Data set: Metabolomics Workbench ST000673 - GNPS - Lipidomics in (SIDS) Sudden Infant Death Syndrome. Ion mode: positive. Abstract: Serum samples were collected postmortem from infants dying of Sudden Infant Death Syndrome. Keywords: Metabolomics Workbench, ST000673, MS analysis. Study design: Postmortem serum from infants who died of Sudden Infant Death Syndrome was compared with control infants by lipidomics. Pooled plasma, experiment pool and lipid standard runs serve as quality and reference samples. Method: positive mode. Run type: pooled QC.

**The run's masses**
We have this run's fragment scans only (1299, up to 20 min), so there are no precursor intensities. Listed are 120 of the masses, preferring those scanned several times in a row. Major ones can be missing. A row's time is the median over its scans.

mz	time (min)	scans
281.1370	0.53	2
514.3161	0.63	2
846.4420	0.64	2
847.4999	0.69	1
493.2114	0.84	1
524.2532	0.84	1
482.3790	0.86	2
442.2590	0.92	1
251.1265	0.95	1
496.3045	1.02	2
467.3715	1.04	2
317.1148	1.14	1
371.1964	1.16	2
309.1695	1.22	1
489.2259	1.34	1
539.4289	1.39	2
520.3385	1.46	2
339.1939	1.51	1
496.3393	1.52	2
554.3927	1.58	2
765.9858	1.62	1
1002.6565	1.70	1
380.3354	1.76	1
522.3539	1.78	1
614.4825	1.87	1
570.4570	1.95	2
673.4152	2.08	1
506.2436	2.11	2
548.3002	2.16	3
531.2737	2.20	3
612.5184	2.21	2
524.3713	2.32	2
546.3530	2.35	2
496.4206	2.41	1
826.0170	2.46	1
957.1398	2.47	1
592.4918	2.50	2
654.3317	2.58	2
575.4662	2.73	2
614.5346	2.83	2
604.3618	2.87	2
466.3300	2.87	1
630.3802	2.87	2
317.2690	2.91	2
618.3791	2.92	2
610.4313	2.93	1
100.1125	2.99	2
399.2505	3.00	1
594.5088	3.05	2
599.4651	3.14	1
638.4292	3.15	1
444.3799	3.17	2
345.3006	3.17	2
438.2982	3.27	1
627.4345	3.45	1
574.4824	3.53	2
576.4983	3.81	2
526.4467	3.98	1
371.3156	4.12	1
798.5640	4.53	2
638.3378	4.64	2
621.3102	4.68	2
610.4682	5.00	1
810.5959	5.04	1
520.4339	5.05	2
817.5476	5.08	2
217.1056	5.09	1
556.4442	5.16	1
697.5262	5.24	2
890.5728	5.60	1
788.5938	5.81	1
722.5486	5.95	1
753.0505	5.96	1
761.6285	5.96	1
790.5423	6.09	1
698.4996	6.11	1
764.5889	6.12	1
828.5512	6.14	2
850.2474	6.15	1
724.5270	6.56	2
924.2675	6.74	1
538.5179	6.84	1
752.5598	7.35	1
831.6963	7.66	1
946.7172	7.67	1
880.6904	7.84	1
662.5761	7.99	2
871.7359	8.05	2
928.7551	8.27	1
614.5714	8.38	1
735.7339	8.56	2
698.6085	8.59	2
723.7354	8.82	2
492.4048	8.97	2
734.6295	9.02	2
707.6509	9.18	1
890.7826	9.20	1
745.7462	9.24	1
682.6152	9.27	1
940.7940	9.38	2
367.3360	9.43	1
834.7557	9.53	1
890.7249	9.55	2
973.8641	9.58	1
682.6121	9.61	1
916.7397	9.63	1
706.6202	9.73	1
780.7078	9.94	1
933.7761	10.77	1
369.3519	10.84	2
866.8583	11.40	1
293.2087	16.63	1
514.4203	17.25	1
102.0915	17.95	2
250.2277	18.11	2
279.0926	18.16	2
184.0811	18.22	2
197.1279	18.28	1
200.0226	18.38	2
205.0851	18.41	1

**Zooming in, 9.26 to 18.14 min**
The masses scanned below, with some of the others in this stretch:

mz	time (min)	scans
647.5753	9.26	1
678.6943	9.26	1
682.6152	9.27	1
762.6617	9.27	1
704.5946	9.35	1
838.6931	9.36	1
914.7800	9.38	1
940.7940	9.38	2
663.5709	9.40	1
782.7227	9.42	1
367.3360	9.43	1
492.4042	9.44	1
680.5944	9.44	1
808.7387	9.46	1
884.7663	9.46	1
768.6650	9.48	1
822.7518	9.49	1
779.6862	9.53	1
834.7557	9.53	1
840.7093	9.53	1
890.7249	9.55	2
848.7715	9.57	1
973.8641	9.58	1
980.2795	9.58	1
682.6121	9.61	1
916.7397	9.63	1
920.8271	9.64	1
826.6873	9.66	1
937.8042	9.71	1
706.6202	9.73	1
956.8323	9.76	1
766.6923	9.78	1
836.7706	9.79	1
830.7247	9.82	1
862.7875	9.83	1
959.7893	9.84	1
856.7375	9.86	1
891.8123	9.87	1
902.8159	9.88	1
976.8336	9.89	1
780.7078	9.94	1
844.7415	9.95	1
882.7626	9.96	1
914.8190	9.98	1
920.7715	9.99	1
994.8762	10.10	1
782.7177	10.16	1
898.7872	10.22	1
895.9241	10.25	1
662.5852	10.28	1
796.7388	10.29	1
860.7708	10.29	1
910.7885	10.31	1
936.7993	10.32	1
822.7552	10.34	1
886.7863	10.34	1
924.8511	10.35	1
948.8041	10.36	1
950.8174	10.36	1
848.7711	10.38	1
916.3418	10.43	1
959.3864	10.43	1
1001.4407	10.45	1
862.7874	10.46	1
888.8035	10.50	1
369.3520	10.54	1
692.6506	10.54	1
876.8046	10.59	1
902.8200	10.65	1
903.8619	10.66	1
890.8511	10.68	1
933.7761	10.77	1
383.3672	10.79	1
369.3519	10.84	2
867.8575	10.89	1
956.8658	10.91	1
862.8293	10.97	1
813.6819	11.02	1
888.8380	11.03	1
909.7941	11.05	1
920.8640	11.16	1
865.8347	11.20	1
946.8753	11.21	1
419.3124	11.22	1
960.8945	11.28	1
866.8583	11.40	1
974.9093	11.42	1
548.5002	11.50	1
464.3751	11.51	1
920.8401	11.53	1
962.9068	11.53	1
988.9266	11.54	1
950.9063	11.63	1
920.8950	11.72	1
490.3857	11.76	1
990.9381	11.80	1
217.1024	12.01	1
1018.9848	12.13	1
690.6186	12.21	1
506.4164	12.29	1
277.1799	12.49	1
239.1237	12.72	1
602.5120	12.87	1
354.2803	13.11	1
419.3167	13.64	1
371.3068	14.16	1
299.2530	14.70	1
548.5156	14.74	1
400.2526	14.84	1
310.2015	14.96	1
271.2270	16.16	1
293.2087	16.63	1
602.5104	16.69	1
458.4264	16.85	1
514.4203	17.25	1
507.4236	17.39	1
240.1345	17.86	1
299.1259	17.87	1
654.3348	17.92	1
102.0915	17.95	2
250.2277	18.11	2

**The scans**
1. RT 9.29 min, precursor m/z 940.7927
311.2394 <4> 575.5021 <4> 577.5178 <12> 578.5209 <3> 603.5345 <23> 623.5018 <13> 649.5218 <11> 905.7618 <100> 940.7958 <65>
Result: Best ion formula, uncertain: C59H106NO7+.
Annotated peaks:
  940.7958: C59H106NO7+ (precursor)
  905.7618: C59H101O6+
  623.5018: C41H67O4+
  603.5345: C39H71O4+
  577.5178: C37H69O4+

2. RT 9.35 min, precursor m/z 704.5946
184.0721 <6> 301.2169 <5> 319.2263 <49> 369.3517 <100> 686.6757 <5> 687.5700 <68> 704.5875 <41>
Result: Probably CE 20:5;O, C47H74O3, as [M+NH4]+. Estimated probability 0.88.
Annotated peaks:
  687.5700: C47H75O3+
  369.3517: C27H45+
  319.2263: C20H31O3+
  301.2169: C20H29O2+

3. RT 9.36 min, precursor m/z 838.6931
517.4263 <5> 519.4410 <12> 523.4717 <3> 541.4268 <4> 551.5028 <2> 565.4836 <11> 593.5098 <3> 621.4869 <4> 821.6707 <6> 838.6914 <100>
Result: Level 3: TG 50:7 | C53H88O6 | [M+NH4]+. Only the total of carbons and double bonds is known.
Annotated peaks:
  838.6914: C53H92NO6+ (precursor)
  821.6707: C53H89O6+
  621.4869: C41H65O4+
  565.4836: C35H65O5+
  551.5028: C35H67O4+
  541.4268: C35H57O4+
  523.4717: C33H63O4+
  519.4410: C33H59O4+
  517.4263: C33H57O4+

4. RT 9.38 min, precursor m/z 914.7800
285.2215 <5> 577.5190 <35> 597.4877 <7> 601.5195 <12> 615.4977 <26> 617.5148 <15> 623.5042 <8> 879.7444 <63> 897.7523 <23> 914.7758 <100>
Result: Best ion formula, uncertain: C57H104NO7+.
Annotated peaks:
  914.7758: C57H104NO7+ (precursor)
  897.7523: C57H101O7+
  879.7444: C57H99O6+
  617.5148: C39H69O5+
  615.4977: C39H67O5+
  601.5195: C39H69O4+
  597.4877: C39H65O4+
  577.5190: C37H69O4+
  285.2215: C20H29O+

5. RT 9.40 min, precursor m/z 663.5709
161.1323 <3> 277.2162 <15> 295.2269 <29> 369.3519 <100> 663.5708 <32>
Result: C45H75O3+; most likely C45H74O3 as [M+H]+. No structure assigned. Estimated probability 1.00.
Annotated peaks:
  663.5708: C45H75O3+ (precursor)
  369.3519: C27H45+
  295.2269: C18H31O3+
  277.2162: C18H29O2+
Possible structures for C45H74O3 [M+H]+ (probability):
  14% CCCCCc1oc(CCCCCCC(=O)OC2CCC3(C)C(=CCC4C3CCC3(C)C(C(C)CCCC(C)C)CCC43)C2)c(C)c1C
  86% other

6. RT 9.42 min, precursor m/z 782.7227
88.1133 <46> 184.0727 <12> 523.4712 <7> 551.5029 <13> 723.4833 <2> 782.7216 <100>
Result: Composition C48H96NO6+; not identified further. Estimated probability 0.99.
Annotated peaks:
  782.7216: C48H96NO6+ (precursor)
  551.5029: C35H67O4+
  523.4712: C33H63O4+

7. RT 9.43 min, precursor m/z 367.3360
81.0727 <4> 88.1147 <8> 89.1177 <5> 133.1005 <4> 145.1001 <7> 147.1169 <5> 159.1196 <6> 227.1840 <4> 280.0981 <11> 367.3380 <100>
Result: Best ion formula, uncertain: C27H43+.

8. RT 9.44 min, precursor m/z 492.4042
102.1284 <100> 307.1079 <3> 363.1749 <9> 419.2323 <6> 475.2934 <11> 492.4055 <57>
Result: Best ion formula, uncertain: C30H54NO4+. This spectrum alone may not be enough to confirm it. Estimated probability 0.65.

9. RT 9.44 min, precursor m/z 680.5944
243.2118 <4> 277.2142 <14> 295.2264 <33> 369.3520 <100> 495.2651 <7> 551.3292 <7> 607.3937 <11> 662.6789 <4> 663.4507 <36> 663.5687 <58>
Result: Appears at about the same time as scan 5, and the two masses fit one molecule, C45H74O3, as [M+H]+ there and [M+NH4]+ here. That would make the ion C45H78NO3+.
Annotated peaks:
  663.5687: C45H75O3+
  369.3520: C27H45+
  295.2264: C18H31O3+

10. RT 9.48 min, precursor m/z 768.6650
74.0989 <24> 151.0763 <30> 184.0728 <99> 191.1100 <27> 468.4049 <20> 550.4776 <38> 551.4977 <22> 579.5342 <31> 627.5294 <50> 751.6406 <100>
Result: Losses from the precursor: NH3 to 751.6406. No confident formula. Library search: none.

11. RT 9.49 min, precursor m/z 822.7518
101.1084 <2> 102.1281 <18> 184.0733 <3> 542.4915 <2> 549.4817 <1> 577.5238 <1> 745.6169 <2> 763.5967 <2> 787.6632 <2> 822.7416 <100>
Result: Best ion formula, uncertain: C51H100NO6+. A better scan would help confirm this. Estimated probability 0.82.
Annotated peaks:
  577.5238: C37H69O4+

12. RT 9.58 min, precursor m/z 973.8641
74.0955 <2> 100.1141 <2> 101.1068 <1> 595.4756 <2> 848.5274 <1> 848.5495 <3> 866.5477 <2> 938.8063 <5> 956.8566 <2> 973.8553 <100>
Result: Fragments with one fitting formula: 101.1068 C5H13N2+, 74.0955 C4H12N+. No confident formula. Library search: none.

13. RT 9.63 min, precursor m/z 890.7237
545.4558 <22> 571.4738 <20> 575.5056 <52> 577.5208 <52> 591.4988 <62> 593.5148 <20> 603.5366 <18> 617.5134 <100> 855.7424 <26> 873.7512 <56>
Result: Best ion formula, uncertain: C57H96NO6+.
Annotated peaks:
  617.5134: C39H69O5+
  603.5366: C39H71O4+
  593.5148: C37H69O5+
  591.4988: C37H67O5+
  577.5208: C37H69O4+
  575.5056: C37H67O4+
  571.4738: C37H63O4+
  545.4558: C35H61O4+

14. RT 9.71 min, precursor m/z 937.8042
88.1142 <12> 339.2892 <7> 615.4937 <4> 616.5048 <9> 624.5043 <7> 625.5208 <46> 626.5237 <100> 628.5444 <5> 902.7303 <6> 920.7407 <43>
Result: Best ion formula, uncertain: C60H106NO6+.

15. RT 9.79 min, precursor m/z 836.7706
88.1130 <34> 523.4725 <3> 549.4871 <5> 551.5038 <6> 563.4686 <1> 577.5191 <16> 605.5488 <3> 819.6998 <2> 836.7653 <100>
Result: Composition C52H102NO6+; not identified further. Estimated probability 0.99. Likely class: Glycerolipids.
Annotated peaks:
  836.7653: C52H102NO6+ (precursor)
  605.5488: C39H73O4+
  577.5191: C37H69O4+
  551.5038: C35H67O4+
  549.4871: C35H65O4+
  523.4725: C33H63O4+

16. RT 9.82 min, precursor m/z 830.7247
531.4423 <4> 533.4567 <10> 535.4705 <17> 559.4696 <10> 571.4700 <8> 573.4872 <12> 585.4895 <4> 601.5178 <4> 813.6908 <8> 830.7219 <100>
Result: Composition C52H96NO6+; not identified further. Estimated probability 0.99. Likely class: Glycerolipids.
Annotated peaks:
  830.7219: C52H96NO6+ (precursor)
  601.5178: C39H69O4+
  585.4895: C38H65O4+
  573.4872: C37H65O4+
  571.4700: C37H63O4+
  559.4696: C36H63O4+
  535.4705: C34H63O4+
  533.4567: C34H61O4+
  531.4423: C34H59O4+

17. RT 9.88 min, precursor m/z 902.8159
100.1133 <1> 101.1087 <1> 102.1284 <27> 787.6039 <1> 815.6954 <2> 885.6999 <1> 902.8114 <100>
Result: Composition C57H108NO6+; not identified further. Estimated probability 0.94. Likely class: Glycerolipids.

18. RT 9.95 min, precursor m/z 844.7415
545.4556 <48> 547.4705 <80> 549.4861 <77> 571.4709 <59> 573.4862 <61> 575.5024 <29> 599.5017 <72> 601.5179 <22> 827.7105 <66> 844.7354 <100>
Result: [M+NH4]+ of TG 50:4, C53H94O6 (rule-based lipid annotation). Only the total of carbons and double bonds is known.
Annotated peaks:
  844.7354: C53H98NO6+ (precursor)
  827.7105: C53H95O6+
  601.5179: C39H69O4+
  599.5017: C39H67O4+
  575.5024: C37H67O4+
  573.4862: C37H65O4+
  571.4709: C37H63O4+
  549.4861: C35H65O4+
  547.4705: C35H63O4+
  545.4556: C35H61O4+

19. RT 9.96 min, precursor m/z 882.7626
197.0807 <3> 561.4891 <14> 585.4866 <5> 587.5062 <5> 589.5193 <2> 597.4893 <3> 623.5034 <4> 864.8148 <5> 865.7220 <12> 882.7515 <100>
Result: Best ion formula, uncertain: C56H100NO6+.
Annotated peaks:
  882.7515: C56H100NO6+ (precursor)
  623.5034: C41H67O4+
  597.4893: C39H65O4+
  589.5193: C38H69O4+
  587.5062: C38H67O4+
  585.4866: C38H65O4+
  561.4891: C36H65O4+
  197.0807: C10H13O4+

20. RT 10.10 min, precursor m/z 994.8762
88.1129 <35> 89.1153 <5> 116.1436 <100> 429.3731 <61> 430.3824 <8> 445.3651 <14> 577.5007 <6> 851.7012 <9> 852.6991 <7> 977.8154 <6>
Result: Fragments with one fitting formula: 116.1436 C7H18N+, 88.1129 C5H14N+. No confident formula. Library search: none.

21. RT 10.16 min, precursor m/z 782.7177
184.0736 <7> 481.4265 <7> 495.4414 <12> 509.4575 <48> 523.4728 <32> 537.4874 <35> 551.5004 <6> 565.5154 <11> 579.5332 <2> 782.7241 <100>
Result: Best ion formula, uncertain: C48H96NO6+.
Annotated peaks:
  782.7241: C48H96NO6+ (precursor)
  551.5004: C35H67O4+
  537.4874: C34H65O4+
  523.4728: C33H63O4+
  509.4575: C32H61O4+
  495.4414: C31H59O4+
  481.4265: C30H57O4+

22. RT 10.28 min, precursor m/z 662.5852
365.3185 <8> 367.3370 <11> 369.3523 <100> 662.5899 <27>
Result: Lipid: CE 18:4 (C45H72O2, [M+NH4]+). The chain is known only by its carbons and double bonds.
Annotated peaks:
  662.5899: C45H76NO2+ (precursor)
  369.3523: C27H45+
  367.3370: C27H43+
  365.3185: C27H41+

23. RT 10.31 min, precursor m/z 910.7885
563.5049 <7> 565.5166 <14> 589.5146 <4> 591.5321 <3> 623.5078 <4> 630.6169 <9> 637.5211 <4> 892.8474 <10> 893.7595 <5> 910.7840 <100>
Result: Composition C58H104NO6+; not identified further. Estimated probability 0.99.
Annotated peaks:
  910.7840: C58H104NO6+ (precursor)
  893.7595: C58H101O6+
  637.5211: C42H69O4+
  630.6169: C42H80NO2+
  623.5078: C41H67O4+
  591.5321: C38H71O4+
  565.5166: C36H69O4+
  563.5049: C36H67O4+

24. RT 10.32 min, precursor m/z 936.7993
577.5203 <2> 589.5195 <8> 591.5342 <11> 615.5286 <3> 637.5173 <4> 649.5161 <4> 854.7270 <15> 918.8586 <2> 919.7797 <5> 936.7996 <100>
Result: Composition C60H106NO6+; not identified further. Estimated probability 0.99.
Annotated peaks:
  936.7996: C60H106NO6+ (precursor)
  919.7797: C60H103O6+
  854.7270: C54H96NO6+
  649.5161: C43H69O4+
  637.5173: C42H69O4+
  591.5342: C38H71O4+
  589.5195: C38H69O4+
  577.5203: C37H69O4+

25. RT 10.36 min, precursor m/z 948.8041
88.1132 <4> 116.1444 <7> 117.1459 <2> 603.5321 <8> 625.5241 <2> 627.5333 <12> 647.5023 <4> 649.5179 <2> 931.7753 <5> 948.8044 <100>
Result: Composition C61H106NO6+; not identified further. Estimated probability 1.00.
Annotated peaks:
  948.8044: C61H106NO6+ (precursor)
  931.7753: C61H103O6+
  649.5179: C43H69O4+
  647.5023: C43H67O4+
  627.5333: C41H71O4+
  625.5241: C41H69O4+
  603.5321: C39H71O4+

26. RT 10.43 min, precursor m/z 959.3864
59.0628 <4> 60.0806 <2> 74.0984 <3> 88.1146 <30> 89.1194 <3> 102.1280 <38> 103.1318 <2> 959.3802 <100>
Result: Fragments with one fitting formula: 102.1280 C6H16N+, 60.0806 C3H10N+. No confident formula. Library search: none.

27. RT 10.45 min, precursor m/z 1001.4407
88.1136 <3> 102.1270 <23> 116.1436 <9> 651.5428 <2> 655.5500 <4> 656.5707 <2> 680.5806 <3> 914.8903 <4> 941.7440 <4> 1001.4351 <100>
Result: Fragments with one fitting formula: 116.1436 C7H18N+, 102.1270 C6H16N+. No confident formula. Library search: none.

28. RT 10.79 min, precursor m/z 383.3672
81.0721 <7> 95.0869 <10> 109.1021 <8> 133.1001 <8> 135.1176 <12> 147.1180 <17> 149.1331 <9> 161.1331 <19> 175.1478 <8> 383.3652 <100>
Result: Composition C28H47+; not identified further. Estimated probability 1.00.
Annotated peaks:
  383.3652: C28H47+ (precursor)
  175.1478: C13H19+
  161.1331: C12H17+
  149.1331: C11H17+
  147.1180: C11H15+
  135.1176: C10H15+
  109.1021: C8H13+
  95.0869: C7H11+
Possible structures (probability):
  26% Campesterol, CC(C)C(C)CCC(C)C1CCC2C3CC=C4CC(O)CCC4(C)C3CCC12C as [M+H-H2O]+
  4% 6alpha-hydroxycampestanol, CC(C)C(C)CCC(C)C1CCC2C3CC(O)C4CC(O)CCC4(C)C3CCC12C as [M+H-2H2O]+
  70% other

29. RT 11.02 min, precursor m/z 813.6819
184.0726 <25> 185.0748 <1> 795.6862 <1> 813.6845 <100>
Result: C47H94N2O6P+; most likely C47H93N2O6P as [M+H]+. No structure assigned. Estimated probability 0.96.
Annotated peaks:
  813.6845: C47H94N2O6P+ (precursor)
  184.0726: C5H15NO4P+

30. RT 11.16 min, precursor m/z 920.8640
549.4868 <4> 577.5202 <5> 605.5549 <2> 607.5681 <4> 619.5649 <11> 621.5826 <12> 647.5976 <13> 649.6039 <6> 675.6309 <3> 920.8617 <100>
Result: Composition C58H114NO6+; not identified further. Estimated probability 1.00. Likely class: Glycerolipids.
Annotated peaks:
  920.8617: C58H114NO6+ (precursor)
  675.6309: C44H83O4+
  647.5976: C42H79O4+
  621.5826: C40H77O4+
  619.5649: C40H75O4+
  607.5681: C39H75O4+
  605.5549: C39H73O4+
  577.5202: C37H69O4+
  549.4868: C35H65O4+

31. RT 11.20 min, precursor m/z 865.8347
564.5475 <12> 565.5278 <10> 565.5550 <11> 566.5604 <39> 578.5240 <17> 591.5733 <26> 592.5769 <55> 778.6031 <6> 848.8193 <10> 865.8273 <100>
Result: Best ion formula, uncertain: C55H110NO5+.

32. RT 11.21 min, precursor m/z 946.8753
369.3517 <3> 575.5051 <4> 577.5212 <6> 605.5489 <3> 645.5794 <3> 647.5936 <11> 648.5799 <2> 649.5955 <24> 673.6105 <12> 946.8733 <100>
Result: Level 3: TG 57:2 | C60H112O6 | [M+NH4]+.
Annotated peaks:
  946.8733: C60H116NO6+ (precursor)
  673.6105: C44H81O4+
  647.5936: C42H79O4+
  645.5794: C42H77O4+
  605.5489: C39H73O4+
  577.5212: C37H69O4+
  575.5051: C37H67O4+
  369.3517: C27H45+

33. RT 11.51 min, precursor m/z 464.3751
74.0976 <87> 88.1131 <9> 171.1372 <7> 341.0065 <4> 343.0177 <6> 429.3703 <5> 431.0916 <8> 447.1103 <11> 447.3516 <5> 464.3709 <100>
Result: Best ion formula, uncertain: C28H50NO4+. Estimated probability 0.76.
Annotated peaks:
  464.3709: C28H50NO4+ (precursor)
  171.1372: C10H19O2+
  88.1131: C5H14N+
  74.0976: C4H12N+

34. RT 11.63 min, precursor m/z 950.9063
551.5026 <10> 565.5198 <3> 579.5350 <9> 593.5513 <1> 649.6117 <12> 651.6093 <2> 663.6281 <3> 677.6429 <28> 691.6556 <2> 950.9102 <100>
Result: triacylglycerol; TG 57:0; C60H116O6; [M+NH4]+.
Annotated peaks:
  950.9102: C60H120NO6+ (precursor)
  677.6429: C44H85O4+
  663.6281: C43H83O4+
  649.6117: C42H81O4+
  593.5513: C38H73O4+
  579.5350: C37H71O4+
  565.5198: C36H69O4+
  551.5026: C35H67O4+

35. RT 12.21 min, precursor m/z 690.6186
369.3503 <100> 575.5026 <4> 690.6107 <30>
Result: [M+NH4]+ of CE 20:4, C47H76O2 (rule-based lipid annotation). The chain is known only by its carbons and double bonds.
Annotated peaks:
  369.3503: C27H45+

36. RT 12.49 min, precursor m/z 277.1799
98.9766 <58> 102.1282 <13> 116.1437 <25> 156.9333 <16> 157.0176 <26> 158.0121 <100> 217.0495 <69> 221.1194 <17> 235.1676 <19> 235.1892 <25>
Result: Fragments with one fitting formula: 116.1437 C7H18N+, 102.1282 C6H16N+. No confident formula. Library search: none.

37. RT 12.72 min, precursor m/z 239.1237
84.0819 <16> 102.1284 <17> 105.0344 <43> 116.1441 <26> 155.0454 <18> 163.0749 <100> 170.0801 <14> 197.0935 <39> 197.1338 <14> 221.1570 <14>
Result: Fragments with one fitting formula: 84.0819 C5H10N+. No confident formula. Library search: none.

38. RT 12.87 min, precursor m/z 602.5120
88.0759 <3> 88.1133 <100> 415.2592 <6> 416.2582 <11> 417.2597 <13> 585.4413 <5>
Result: Fragments with one fitting formula: 88.1133 C5H14N+. Formula candidates: C38H68NO4+, score 0.18. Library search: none.

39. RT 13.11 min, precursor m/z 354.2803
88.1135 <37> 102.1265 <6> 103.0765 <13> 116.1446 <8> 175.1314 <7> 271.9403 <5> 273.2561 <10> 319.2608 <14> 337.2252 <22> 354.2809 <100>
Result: Fragments with one fitting formula: 116.1446 C7H18N+, 103.0765 C5H11O2+. No confident formula. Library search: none.

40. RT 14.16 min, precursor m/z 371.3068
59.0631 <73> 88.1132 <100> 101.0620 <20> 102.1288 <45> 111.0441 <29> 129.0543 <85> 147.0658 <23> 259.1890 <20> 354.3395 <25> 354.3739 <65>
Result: Fragments with one fitting formula: 102.1288 C6H16N+, 88.1132 C5H14N+. No confident formula. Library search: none.

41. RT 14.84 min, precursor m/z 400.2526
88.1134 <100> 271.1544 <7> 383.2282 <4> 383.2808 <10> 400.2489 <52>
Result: Fragments with one fitting formula: 88.1134 C5H14N+. Formula candidates: C17H38NO9+, score 0.27. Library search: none.

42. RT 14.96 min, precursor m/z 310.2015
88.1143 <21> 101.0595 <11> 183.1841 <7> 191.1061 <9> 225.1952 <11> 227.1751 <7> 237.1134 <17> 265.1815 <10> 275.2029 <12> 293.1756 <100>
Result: Composition C17H28NO4+; not identified further. Estimated probability 0.96.
Annotated peaks:
  293.1756: C17H25O4+
  265.1815: C16H25O3+
  237.1134: C13H17O4+
  191.1061: C12H15O2+
  101.0595: C5H9O2+

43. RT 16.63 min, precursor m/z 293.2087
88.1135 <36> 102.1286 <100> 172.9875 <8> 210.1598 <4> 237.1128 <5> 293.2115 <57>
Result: Fragments with one fitting formula: 102.1286 C6H16N+, 88.1135 C5H14N+. No confident formula. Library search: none.

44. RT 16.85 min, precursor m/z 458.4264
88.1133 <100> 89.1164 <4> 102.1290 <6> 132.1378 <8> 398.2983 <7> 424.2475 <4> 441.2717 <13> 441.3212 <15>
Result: Fragments with one fitting formula: 132.1378 C7H18NO+, 102.1290 C6H16N+, 88.1133 C5H14N+. No confident formula. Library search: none.

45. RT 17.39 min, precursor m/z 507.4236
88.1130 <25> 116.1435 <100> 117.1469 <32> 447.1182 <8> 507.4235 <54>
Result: Fragments with one fitting formula: 116.1435 C7H18N+, 88.1130 C5H14N+. No confident formula. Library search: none.

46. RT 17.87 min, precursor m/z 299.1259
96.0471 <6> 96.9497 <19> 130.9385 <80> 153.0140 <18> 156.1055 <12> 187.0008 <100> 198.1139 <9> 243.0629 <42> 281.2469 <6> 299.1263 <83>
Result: C12H28O2PS2+; most likely C12H27O2PS2 as [M+H]+. No structure assigned. Estimated probability 0.92.
Annotated peaks:
  299.1263: C12H28O2PS2+ (precursor)
  243.0629: C8H20O2PS2+
  187.0008: C4H12O2PS2+
  153.0140: C4H10O2PS+
  130.9385: H4O2PS2+
  96.9497: H2O2PS+
Possible structures for C12H27O2PS2 [M+H]+ (probability):
  8% 1-bis(butylsulfanyl)phosphoryloxybutane, CCCCOP(=O)(SCCCC)SCCCC
  8% CC(C)COP(=O)(SCC(C)C)SCC(C)C
  3% 2-bis(butan-2-ylsulfanyl)phosphoryloxybutane, CCC(C)OP(=O)(SC(C)CC)SC(C)CC
  81% other

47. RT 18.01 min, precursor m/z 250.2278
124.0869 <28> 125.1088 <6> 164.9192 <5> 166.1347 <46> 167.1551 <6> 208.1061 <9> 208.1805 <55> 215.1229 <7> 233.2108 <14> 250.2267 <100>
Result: Losses from the precursor: C3H6 to 208.1805. Fragments with one fitting formula: 167.1551 C10H19N2+. Formula candidates: C15H28N3+, score 0.36. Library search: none.

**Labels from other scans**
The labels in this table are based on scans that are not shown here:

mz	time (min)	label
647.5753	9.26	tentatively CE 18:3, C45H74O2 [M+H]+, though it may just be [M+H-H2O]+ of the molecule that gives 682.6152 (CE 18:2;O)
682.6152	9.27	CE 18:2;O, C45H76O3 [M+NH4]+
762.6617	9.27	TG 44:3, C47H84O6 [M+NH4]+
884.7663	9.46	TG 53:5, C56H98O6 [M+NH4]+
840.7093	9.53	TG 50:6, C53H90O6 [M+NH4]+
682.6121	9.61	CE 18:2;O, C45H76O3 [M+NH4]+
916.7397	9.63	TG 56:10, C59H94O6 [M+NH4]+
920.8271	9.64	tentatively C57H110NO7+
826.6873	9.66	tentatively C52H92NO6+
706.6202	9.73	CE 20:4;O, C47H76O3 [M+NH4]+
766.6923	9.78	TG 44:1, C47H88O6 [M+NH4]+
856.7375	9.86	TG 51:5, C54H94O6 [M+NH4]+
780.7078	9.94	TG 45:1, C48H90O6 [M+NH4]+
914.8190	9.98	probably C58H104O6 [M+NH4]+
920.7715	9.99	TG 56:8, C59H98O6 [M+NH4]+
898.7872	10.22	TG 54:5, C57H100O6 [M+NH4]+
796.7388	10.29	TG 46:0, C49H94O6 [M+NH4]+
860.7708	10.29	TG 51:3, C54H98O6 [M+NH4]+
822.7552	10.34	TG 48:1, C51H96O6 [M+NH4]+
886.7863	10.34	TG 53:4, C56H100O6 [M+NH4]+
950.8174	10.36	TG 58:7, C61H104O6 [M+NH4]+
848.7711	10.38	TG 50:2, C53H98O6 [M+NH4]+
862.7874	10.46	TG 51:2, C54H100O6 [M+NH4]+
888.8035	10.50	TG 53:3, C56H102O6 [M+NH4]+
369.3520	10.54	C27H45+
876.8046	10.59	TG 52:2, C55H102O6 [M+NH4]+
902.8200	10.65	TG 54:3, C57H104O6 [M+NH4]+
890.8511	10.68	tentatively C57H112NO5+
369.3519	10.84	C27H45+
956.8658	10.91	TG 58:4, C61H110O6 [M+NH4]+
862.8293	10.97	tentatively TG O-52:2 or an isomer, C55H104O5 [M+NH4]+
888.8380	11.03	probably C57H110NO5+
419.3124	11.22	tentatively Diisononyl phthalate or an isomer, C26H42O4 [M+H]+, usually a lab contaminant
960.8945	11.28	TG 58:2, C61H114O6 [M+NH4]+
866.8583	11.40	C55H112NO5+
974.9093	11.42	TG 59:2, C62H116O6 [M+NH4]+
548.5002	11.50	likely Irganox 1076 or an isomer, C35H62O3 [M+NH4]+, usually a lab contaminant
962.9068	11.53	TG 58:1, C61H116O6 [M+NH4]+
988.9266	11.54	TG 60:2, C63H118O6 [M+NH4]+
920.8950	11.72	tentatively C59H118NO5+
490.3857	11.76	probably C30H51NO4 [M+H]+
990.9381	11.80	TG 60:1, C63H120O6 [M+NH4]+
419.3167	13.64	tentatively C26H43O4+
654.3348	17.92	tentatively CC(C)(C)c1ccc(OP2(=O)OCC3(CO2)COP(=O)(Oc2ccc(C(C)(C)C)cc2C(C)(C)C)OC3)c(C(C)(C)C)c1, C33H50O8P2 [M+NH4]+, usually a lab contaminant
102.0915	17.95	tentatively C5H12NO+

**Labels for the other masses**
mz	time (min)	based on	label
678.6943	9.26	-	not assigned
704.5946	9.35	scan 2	likely CE 20:5;O, C47H74O3 [M+NH4]+
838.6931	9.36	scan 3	TG 50:7, C53H88O6 [M+NH4]+
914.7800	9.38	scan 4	tentatively C57H104NO7+
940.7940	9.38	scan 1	tentatively C59H106NO7+
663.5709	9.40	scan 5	probably C45H74O3 [M+H]+
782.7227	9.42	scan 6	C48H96NO6+
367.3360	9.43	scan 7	tentatively C27H43+
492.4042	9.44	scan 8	tentatively C30H54NO4+
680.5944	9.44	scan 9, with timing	probably [M+NH4]+ of the molecule that gives 663.5709 (C45H74O3)
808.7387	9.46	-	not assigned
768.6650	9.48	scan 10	not assigned
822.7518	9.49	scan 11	tentatively C51H100NO6+
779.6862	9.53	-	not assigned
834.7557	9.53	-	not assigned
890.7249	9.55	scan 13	tentatively C57H96NO6+
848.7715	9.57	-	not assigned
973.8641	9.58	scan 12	not assigned
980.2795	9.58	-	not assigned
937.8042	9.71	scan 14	perhaps an isotope peak of C60H106NO6+
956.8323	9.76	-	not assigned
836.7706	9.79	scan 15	C52H102NO6+
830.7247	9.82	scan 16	C52H96NO6+
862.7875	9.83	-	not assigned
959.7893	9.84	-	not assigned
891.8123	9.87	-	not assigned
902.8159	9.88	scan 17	C57H108NO6+
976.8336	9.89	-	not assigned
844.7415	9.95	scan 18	TG 50:4, C53H94O6 [M+NH4]+
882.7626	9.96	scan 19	tentatively C56H100NO6+
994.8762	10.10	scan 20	not assigned
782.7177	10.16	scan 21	tentatively C48H96NO6+
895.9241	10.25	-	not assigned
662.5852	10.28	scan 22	CE 18:4, C45H72O2 [M+NH4]+
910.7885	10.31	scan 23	C58H104NO6+
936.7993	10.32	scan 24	C60H106NO6+
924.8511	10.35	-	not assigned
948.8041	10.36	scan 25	C61H106NO6+
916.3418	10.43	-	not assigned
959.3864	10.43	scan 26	not assigned
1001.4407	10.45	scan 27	not assigned
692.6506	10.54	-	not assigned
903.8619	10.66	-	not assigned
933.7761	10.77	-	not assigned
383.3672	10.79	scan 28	C28H47+
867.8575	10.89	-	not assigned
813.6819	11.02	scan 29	probably C47H93N2O6P [M+H]+
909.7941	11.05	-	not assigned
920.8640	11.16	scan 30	C58H114NO6+
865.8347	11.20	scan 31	perhaps an isotope peak of C55H110NO5+
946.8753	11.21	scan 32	TG 57:2, C60H112O6 [M+NH4]+
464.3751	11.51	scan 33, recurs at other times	tentatively C28H50NO4+ (perhaps background, or a peak's tail)
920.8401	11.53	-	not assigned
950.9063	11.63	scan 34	TG 57:0, C60H116O6 [M+NH4]+
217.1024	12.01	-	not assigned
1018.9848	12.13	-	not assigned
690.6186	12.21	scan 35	CE 20:4, C47H76O2 [M+NH4]+
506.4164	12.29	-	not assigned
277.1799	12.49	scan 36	not assigned
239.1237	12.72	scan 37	not assigned
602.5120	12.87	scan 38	not assigned
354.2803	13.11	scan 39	not assigned
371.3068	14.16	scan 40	not assigned
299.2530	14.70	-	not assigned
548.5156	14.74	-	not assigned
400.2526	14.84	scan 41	not assigned
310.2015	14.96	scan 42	C17H28NO4+
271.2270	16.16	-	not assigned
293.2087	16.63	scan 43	not assigned
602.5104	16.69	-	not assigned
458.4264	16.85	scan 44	not assigned
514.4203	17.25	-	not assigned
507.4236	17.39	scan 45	not assigned
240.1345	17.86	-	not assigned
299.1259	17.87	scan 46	probably C12H27O2PS2 [M+H]+
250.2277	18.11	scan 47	not assigned

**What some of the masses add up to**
- At 9.40 min, 2 masses probably come from one molecule, C45H74O3: 663.5709 [M+H]+ and 680.5944 [M+NH4]+.